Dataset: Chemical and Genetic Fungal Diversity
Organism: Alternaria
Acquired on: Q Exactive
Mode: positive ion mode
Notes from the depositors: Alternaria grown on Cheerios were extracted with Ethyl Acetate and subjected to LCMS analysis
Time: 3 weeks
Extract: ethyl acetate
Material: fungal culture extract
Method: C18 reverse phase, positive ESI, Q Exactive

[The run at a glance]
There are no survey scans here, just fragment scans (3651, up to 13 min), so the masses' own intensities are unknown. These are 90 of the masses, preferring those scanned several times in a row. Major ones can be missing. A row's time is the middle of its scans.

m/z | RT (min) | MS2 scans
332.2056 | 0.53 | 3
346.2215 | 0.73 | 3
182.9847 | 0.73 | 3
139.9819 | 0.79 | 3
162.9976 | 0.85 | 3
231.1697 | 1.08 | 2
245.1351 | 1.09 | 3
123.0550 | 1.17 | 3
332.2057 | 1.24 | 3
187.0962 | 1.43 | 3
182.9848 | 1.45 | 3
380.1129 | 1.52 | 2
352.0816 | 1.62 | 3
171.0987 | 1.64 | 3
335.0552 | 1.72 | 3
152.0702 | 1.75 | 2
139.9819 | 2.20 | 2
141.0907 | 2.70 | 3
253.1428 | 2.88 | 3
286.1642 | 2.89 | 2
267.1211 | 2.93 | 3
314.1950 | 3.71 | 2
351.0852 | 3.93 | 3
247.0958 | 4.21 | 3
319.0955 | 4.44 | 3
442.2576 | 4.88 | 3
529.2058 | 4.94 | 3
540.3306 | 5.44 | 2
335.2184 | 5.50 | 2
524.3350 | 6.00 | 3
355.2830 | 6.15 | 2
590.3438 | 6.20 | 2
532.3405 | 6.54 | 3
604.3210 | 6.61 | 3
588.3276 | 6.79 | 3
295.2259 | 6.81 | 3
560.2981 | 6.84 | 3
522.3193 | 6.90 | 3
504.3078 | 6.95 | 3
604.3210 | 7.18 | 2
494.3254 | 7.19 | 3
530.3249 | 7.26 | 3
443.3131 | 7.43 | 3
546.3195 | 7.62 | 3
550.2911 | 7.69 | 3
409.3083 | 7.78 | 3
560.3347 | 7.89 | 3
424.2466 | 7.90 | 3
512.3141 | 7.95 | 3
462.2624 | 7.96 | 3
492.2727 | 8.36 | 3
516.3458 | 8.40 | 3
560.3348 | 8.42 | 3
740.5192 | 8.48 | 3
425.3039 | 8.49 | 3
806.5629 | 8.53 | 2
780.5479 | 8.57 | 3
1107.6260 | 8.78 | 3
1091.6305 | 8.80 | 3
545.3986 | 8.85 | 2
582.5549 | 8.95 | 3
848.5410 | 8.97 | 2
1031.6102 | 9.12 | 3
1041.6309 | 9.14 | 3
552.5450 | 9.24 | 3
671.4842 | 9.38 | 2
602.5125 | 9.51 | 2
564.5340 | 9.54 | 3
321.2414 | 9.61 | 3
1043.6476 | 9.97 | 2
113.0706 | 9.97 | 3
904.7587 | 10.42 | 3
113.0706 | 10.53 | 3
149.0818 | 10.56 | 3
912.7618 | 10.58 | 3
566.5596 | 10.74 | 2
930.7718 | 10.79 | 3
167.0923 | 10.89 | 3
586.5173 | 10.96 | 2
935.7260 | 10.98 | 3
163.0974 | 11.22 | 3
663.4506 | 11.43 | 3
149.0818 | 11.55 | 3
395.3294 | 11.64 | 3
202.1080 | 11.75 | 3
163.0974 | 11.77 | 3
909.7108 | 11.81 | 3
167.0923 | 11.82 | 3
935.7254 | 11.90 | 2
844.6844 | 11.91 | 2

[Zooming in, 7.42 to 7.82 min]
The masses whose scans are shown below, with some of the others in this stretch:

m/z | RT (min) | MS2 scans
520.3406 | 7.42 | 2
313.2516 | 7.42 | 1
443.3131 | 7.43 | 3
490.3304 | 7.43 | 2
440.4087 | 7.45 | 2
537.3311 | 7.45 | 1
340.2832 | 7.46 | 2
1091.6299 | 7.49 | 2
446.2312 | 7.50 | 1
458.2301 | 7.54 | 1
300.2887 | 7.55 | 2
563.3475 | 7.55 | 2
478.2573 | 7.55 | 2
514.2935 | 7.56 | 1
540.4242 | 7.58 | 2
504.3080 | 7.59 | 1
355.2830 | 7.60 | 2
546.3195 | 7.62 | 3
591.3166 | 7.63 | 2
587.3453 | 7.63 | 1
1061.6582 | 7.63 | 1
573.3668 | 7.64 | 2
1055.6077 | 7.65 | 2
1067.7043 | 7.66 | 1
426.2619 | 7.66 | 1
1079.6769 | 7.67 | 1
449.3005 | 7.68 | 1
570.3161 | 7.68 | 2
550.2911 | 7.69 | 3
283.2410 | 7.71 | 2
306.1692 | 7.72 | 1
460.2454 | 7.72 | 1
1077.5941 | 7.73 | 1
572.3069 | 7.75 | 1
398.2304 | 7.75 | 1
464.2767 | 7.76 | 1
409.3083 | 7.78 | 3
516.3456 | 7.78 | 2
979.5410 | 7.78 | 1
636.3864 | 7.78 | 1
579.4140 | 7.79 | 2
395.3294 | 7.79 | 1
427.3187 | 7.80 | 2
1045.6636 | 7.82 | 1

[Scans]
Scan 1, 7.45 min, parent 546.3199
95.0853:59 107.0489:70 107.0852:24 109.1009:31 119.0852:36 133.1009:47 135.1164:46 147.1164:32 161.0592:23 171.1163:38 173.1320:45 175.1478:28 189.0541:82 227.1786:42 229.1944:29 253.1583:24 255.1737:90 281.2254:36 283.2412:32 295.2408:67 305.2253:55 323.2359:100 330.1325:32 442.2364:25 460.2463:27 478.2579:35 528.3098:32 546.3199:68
Tentative composition C34H44NO5+. (p = 0.81).
Assigned peaks:
m/z 95.0853 C7H11+
m/z 107.0489 C7H7O+
m/z 107.0852 C8H11+
m/z 109.1009 C8H13+
m/z 119.0852 C9H11+
m/z 135.1164 C10H15+
m/z 161.0592 C10H9O2+
m/z 171.1163 C13H15+
m/z 173.1320 C13H17+
m/z 175.1478 C13H19+
m/z 189.0541 C11H9O3+
m/z 227.1786 C17H23+
m/z 229.1944 C17H25+
m/z 253.1583 C18H21O+
m/z 255.1737 C18H23O+
m/z 281.2254 C21H29+
m/z 283.2412 C21H31+
m/z 295.2408 C22H31+
m/z 305.2253 C23H29+
m/z 323.2359 C23H31O+
m/z 330.1325 C18H20NO5+
m/z 442.2364 C29H32NO3+
m/z 460.2463 C29H34NO4+ (C5H10O lost)
m/z 478.2579 C29H36NO5+ (C5H8 lost)
m/z 528.3098 C34H42NO4+ (H2O lost)
m/z 546.3199 precursor

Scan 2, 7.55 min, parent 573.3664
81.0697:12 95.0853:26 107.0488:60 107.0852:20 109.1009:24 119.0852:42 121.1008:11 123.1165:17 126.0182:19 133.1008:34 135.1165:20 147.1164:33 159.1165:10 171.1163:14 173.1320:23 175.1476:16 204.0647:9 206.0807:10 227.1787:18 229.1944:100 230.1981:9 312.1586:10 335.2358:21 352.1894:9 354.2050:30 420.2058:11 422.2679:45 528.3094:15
Formula candidates: C36H49N2O4+, score 0.48. Precursor loses C2H7N to 528.3094. Small ions: 173.1320 C13H17+, 171.1163 C13H15+, 159.1165 C12H15+, 135.1165 C10H15+, 126.0182 C5H4NO3+, 123.1165 C9H15+, 119.0852 C9H11+, 109.1009 C8H13+, 107.0852 C8H11+, 107.0488 C7H7O+, 95.0853 C7H11+, 81.0697 C6H9+.

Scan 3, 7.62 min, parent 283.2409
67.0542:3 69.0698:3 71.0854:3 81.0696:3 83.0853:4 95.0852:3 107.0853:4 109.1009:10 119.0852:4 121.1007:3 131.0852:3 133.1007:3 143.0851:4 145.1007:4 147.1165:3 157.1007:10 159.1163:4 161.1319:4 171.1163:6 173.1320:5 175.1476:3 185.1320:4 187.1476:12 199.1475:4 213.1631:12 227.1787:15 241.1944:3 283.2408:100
Tentative composition C21H31+. (p = 0.77).
Assigned peaks:
m/z 67.0542 C5H7+
m/z 69.0698 C5H9+
m/z 71.0854 C5H11+
m/z 81.0696 C6H9+
m/z 83.0853 C6H11+
m/z 95.0852 C7H11+
m/z 107.0853 C8H11+
m/z 109.1009 C8H13+
m/z 119.0852 C9H11+
m/z 131.0852 C10H11+
m/z 143.0851 C11H11+
m/z 145.1007 C11H13+
m/z 157.1007 C12H13+
m/z 159.1163 C12H15+
m/z 161.1319 C12H17+
m/z 171.1163 C13H15+
m/z 173.1320 C13H17+
m/z 175.1476 C13H19+
m/z 185.1320 C14H17+ (C7H14 lost)
m/z 187.1476 C14H19+ (C7H12 lost)
m/z 199.1475 C15H19+ (C6H12 lost)
m/z 213.1631 C16H21+ (C5H10 lost)
m/z 227.1787 C17H23+ (C4H8 lost)
m/z 241.1944 C18H25+ (C3H6 lost)
m/z 283.2408 precursor

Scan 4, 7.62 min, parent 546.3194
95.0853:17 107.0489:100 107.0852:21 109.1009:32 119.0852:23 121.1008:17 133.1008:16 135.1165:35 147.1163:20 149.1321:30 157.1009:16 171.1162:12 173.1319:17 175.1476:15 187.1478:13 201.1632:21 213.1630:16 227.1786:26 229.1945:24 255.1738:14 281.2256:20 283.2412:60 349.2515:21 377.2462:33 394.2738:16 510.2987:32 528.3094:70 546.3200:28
The ion is C34H44NO5+. (p = 0.93).
Assigned peaks:
m/z 95.0853 C7H11+
m/z 107.0489 C7H7O+
m/z 107.0852 C8H11+
m/z 109.1009 C8H13+
m/z 119.0852 C9H11+
m/z 135.1165 C10H15+
m/z 149.1321 C11H17+
m/z 157.1009 C12H13+
m/z 171.1162 C13H15+
m/z 173.1319 C13H17+
m/z 175.1476 C13H19+
m/z 187.1478 C14H19+
m/z 201.1632 C15H21+
m/z 213.1630 C16H21+
m/z 227.1786 C17H23+
m/z 229.1945 C17H25+
m/z 255.1738 C18H23O+
m/z 281.2256 C21H29+
m/z 283.2412 C21H31+
m/z 349.2515 C25H33O+
m/z 377.2462 C26H33O2+
m/z 394.2738 C26H36NO2+
m/z 510.2987 C34H40NO3+ (2 H2O lost)
m/z 528.3094 C34H42NO4+ (H2O lost)
m/z 546.3200 precursor

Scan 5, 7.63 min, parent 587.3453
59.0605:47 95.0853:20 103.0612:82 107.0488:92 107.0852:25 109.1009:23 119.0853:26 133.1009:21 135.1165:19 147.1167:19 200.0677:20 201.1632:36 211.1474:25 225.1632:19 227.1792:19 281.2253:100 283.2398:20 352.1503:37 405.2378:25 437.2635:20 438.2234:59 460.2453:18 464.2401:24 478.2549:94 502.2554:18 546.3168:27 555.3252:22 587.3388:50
Tentative composition C36H47N2O5+. This ion alone may not settle the call. (p = 0.54).
Assigned peaks:
m/z 59.0605 C2H7N2+
m/z 95.0853 C7H11+
m/z 107.0488 C7H7O+
m/z 107.0852 C8H11+
m/z 109.1009 C8H13+
m/z 119.0853 C9H11+
m/z 135.1165 C10H15+
m/z 200.0677 C9H12O5+•
m/z 201.1632 C15H21+
m/z 211.1474 C16H19+
m/z 225.1632 C17H21+
m/z 227.1792 C17H23+
m/z 281.2253 C21H29+
m/z 405.2378 C22H33N2O5+
m/z 460.2453 C29H34NO4+

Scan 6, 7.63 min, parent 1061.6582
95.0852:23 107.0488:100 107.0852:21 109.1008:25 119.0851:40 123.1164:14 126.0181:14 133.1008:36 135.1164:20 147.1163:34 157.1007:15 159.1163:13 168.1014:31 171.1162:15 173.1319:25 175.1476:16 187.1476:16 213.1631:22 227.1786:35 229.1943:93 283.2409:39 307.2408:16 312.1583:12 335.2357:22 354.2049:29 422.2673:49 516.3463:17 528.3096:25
Small ions: 173.1319 C13H17+, 171.1162 C13H15+, 159.1163 C12H15+, 157.1007 C12H13+, 135.1164 C10H15+, 126.0181 C5H4NO3+, 123.1164 C9H15+, 119.0851 C9H11+, 109.1008 C8H13+, 107.0852 C8H11+, 107.0488 C7H7O+, 95.0852 C7H11+.

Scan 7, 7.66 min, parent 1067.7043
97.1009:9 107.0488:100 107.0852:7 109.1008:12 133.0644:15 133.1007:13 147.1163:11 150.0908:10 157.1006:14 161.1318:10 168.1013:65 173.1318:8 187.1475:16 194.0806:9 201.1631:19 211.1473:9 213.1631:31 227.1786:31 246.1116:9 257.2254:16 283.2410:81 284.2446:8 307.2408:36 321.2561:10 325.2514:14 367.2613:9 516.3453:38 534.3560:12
Small ions: 173.1318 C13H17+, 161.1318 C12H17+, 157.1006 C12H13+, 150.0908 C9H12NO+, 109.1008 C8H13+, 107.0852 C8H11+, 107.0488 C7H7O+, 97.1009 C7H13+.

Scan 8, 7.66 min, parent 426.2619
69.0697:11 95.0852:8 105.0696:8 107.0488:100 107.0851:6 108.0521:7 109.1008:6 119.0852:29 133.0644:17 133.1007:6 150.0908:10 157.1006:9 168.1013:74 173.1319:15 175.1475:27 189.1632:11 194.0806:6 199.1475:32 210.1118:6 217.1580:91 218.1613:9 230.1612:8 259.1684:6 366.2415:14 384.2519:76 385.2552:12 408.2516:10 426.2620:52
The ion is C26H36NO4+. (p = 0.99).
Assigned peaks:
m/z 69.0697 C5H9+
m/z 95.0852 C7H11+
m/z 105.0696 C8H9+
m/z 107.0488 C7H7O+
m/z 107.0851 C8H11+
m/z 109.1008 C8H13+
m/z 119.0852 C9H11+
m/z 133.0644 C9H9O+
m/z 150.0908 C9H12NO+
m/z 157.1006 C12H13+
m/z 168.1013 C9H14NO2+
m/z 173.1319 C13H17+
m/z 175.1475 C13H19+
m/z 189.1632 C14H21+
m/z 194.0806 C10H12NO3+
m/z 199.1475 C15H19+
m/z 210.1118 C11H16NO3+
m/z 217.1580 C15H21O+
m/z 259.1684 C17H23O2+
m/z 366.2415 C24H32NO2+ (C2H4O2 lost)
m/z 384.2519 C24H34NO3+ (C2H2O lost)
m/z 408.2516 C26H34NO3+ (H2O lost)
m/z 426.2620 precursor

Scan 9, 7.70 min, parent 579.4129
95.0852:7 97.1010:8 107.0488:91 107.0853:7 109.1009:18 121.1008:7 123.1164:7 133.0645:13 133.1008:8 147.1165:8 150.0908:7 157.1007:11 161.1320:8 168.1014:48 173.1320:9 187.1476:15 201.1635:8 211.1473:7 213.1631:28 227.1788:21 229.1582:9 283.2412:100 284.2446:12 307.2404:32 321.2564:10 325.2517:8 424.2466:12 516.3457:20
Formula candidates: C36H55N2O4+, score 0.15. Small ions: 173.1320 C13H17+, 161.1320 C12H17+, 157.1007 C12H13+, 150.0908 C9H12NO+, 123.1164 C9H15+, 109.1009 C8H13+, 107.0853 C8H11+, 107.0488 C7H7O+, 97.1010 C7H13+, 95.0852 C7H11+.

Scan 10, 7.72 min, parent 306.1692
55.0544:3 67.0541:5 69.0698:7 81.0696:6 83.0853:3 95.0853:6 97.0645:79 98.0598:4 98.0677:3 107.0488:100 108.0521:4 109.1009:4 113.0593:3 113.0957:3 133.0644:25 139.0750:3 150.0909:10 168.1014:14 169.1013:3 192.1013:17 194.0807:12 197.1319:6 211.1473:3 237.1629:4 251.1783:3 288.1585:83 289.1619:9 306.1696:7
Likely formula C17H23NO4 ([M+H]+, ion C17H24NO4+). (p = 0.94).
Assigned peaks:
m/z 67.0541 C5H7+
m/z 69.0698 C5H9+
m/z 81.0696 C6H9+
m/z 95.0853 C7H11+
m/z 97.0645 C6H9O+
m/z 98.0598 C5H8NO+
m/z 107.0488 C7H7O+
m/z 133.0644 C9H9O+
m/z 150.0909 C9H12NO+
m/z 168.1014 C9H14NO2+
m/z 192.1013 C11H14NO2+
m/z 194.0807 C10H12NO3+
m/z 197.1319 C15H17+
m/z 288.1585 C17H22NO3+ (H2O lost)
m/z 306.1696 precursor

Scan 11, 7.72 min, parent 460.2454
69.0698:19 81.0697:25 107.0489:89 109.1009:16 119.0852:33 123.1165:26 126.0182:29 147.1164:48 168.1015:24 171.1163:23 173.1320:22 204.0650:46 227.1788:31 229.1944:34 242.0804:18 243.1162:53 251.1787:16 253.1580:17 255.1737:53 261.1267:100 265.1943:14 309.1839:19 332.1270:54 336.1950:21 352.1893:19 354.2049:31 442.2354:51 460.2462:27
The ion is C29H34NO4+. (p = 0.98).
Chance of each structure for C29H33NO4 [M+H]+:
Xenoacremone G, C=CC1C=CC2C3CC(C)CC(C)C3C3Oc4ccc(cc4)CC4(O)C=C(C(=O)N4)C(=O)C1C23, p=0.12
none of these, p=0.88
Assigned peaks:
m/z 69.0698 C5H9+
m/z 81.0697 C6H9+
m/z 107.0489 C7H7O+
m/z 109.1009 C8H13+
m/z 119.0852 C9H11+
m/z 123.1165 C9H15+
m/z 126.0182 C5H4NO3+
m/z 168.1015 C9H14NO2+
m/z 171.1163 C13H15+
m/z 173.1320 C13H17+
m/z 204.0650 C11H10NO3+
m/z 227.1788 C17H23+
m/z 229.1944 C17H25+
m/z 242.0804 C14H12NO3+
m/z 243.1162 C19H15+
m/z 251.1787 C19H23+
m/z 253.1580 C18H21O+
m/z 255.1737 C18H23O+
m/z 261.1267 C19H17O+
m/z 265.1943 C20H25+
m/z 309.1839 C21H25O2+
m/z 332.1270 C21H18NO3+
m/z 336.1950 C22H26NO2+
m/z 352.1893 C22H26NO3+
m/z 354.2049 C22H28NO3+
m/z 442.2354 C29H32NO3+ (H2O lost)
m/z 460.2462 precursor

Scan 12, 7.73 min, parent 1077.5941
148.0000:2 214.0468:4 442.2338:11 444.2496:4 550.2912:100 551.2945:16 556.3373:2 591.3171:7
Tentative composition C68H82N2NaO8+. This ion alone may not settle the call. Some main peaks are unassigned, so the spectrum may be mixed.

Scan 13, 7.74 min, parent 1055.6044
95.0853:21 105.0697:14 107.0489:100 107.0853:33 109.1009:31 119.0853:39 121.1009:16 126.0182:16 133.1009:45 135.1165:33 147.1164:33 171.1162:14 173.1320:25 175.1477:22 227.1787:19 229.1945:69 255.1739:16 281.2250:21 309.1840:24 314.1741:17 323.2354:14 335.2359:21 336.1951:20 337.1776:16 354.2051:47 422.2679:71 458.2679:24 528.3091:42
Small ions: 173.1320 C13H17+, 171.1162 C13H15+, 135.1165 C10H15+, 126.0182 C5H4NO3+, 119.0853 C9H11+, 109.1009 C8H13+, 107.0853 C8H11+, 107.0489 C7H7O+, 105.0697 C8H9+, 95.0853 C7H11+.

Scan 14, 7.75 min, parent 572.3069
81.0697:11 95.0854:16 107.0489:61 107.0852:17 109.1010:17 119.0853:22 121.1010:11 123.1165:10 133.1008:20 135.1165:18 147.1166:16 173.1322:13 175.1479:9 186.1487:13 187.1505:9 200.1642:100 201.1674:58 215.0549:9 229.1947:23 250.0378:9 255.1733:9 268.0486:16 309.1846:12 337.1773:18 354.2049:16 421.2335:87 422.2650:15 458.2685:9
Small ions: 173.1322 C13H17+, 135.1165 C10H15+, 123.1165 C9H15+, 119.0853 C9H11+, 109.1010 C8H13+, 107.0852 C8H11+, 107.0489 C7H7O+, 95.0854 C7H11+, 81.0697 C6H9+.

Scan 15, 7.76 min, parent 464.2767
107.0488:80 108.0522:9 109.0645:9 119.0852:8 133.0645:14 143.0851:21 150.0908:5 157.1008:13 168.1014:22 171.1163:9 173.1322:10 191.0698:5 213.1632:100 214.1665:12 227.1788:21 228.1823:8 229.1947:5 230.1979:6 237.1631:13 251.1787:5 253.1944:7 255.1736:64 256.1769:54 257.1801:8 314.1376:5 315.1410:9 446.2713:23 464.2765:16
Small ions: 173.1322 C13H17+, 171.1163 C13H15+, 157.1008 C12H13+, 150.0908 C9H12NO+, 143.0851 C11H11+, 119.0852 C9H11+, 109.0645 C7H9O+, 107.0488 C7H7O+.

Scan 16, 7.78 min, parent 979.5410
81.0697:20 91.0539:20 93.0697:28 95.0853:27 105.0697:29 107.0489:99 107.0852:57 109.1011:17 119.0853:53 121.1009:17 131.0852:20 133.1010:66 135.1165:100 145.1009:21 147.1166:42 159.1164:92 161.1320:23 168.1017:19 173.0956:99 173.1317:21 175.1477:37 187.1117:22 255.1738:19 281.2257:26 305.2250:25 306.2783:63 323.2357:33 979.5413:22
Small ions: 173.1317 C13H17+, 168.1017 C9H14NO2+, 161.1320 C12H17+, 159.1164 C12H15+, 145.1009 C11H13+, 135.1165 C10H15+, 131.0852 C10H11+, 119.0853 C9H11+, 109.1011 C8H13+, 107.0852 C8H11+, 107.0489 C7H7O+, 105.0697 C8H9+, 95.0853 C7H11+, 93.0697 C7H9+, 91.0539 C7H7+, 81.0697 C6H9+.

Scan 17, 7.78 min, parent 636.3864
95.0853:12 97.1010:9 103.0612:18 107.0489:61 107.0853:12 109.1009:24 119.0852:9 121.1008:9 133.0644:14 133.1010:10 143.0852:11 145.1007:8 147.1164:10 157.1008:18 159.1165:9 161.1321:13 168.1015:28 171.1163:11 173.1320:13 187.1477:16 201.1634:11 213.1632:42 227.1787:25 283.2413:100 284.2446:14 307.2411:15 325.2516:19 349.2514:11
Formula candidates: C38H54NO7+, score 0.35. Small ions: 173.1320 C13H17+, 171.1163 C13H15+, 161.1321 C12H17+, 159.1165 C12H15+, 157.1008 C12H13+, 145.1007 C11H13+, 143.0852 C11H11+, 119.0852 C9H11+, 109.1009 C8H13+, 107.0853 C8H11+, 107.0489 C7H7O+, 97.1010 C7H13+, 95.0853 C7H11+.

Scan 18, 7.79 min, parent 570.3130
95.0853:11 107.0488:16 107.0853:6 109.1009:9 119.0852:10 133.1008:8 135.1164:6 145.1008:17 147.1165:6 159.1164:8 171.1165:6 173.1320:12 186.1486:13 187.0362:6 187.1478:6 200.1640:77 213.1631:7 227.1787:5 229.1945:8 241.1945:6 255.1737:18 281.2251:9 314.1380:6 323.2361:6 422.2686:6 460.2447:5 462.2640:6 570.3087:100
Small ions: 173.1320 C13H17+, 171.1165 C13H15+, 159.1164 C12H15+, 145.1008 C11H13+, 135.1164 C10H15+, 119.0852 C9H11+, 109.1009 C8H13+, 107.0853 C8H11+, 107.0488 C7H7O+, 95.0853 C7H11+.

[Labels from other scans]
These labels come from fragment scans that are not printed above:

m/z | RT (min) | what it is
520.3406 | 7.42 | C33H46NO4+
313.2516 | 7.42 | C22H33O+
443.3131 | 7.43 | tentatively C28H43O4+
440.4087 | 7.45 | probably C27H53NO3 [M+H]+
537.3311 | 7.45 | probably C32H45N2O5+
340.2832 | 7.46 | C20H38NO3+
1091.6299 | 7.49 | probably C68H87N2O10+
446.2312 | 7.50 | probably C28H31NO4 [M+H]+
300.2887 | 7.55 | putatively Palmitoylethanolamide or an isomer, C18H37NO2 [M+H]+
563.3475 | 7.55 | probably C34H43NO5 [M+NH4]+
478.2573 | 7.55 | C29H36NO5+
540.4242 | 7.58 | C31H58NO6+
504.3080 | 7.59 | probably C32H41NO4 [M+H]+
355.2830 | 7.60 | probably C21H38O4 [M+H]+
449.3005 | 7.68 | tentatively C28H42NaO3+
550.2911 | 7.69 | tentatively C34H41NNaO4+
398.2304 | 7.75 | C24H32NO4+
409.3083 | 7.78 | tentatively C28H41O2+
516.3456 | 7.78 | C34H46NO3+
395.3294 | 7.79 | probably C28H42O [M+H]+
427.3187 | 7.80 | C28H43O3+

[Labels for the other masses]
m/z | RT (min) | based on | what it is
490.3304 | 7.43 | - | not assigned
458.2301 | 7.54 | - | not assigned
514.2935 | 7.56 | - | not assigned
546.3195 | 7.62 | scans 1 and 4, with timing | probably [M+H]+ of the molecule that gives 563.3475 (C34H43NO5)
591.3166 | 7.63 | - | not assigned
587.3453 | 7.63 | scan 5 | tentatively C36H47N2O5+
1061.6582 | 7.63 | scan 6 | not assigned
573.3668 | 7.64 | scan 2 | not assigned
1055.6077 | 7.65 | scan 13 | not assigned
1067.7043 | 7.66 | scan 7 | not assigned
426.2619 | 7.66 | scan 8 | C26H36NO4+
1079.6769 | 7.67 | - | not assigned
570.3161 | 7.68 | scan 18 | not assigned
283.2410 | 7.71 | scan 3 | tentatively C21H31+
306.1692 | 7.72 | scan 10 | probably C17H23NO4 [M+H]+
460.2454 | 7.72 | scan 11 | C29H34NO4+
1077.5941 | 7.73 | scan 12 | tentatively C68H82N2NaO8+ (the spectrum may be mixed)
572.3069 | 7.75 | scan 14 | not assigned
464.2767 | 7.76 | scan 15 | not assigned
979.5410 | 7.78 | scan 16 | not assigned
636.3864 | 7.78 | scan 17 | not assigned
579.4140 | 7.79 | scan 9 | not assigned
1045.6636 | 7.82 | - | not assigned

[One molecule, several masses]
- At 7.55 min, 2 masses probably come from one molecule, C34H43NO5: 563.3475 [M+NH4]+ and 546.3195 [M+H]+.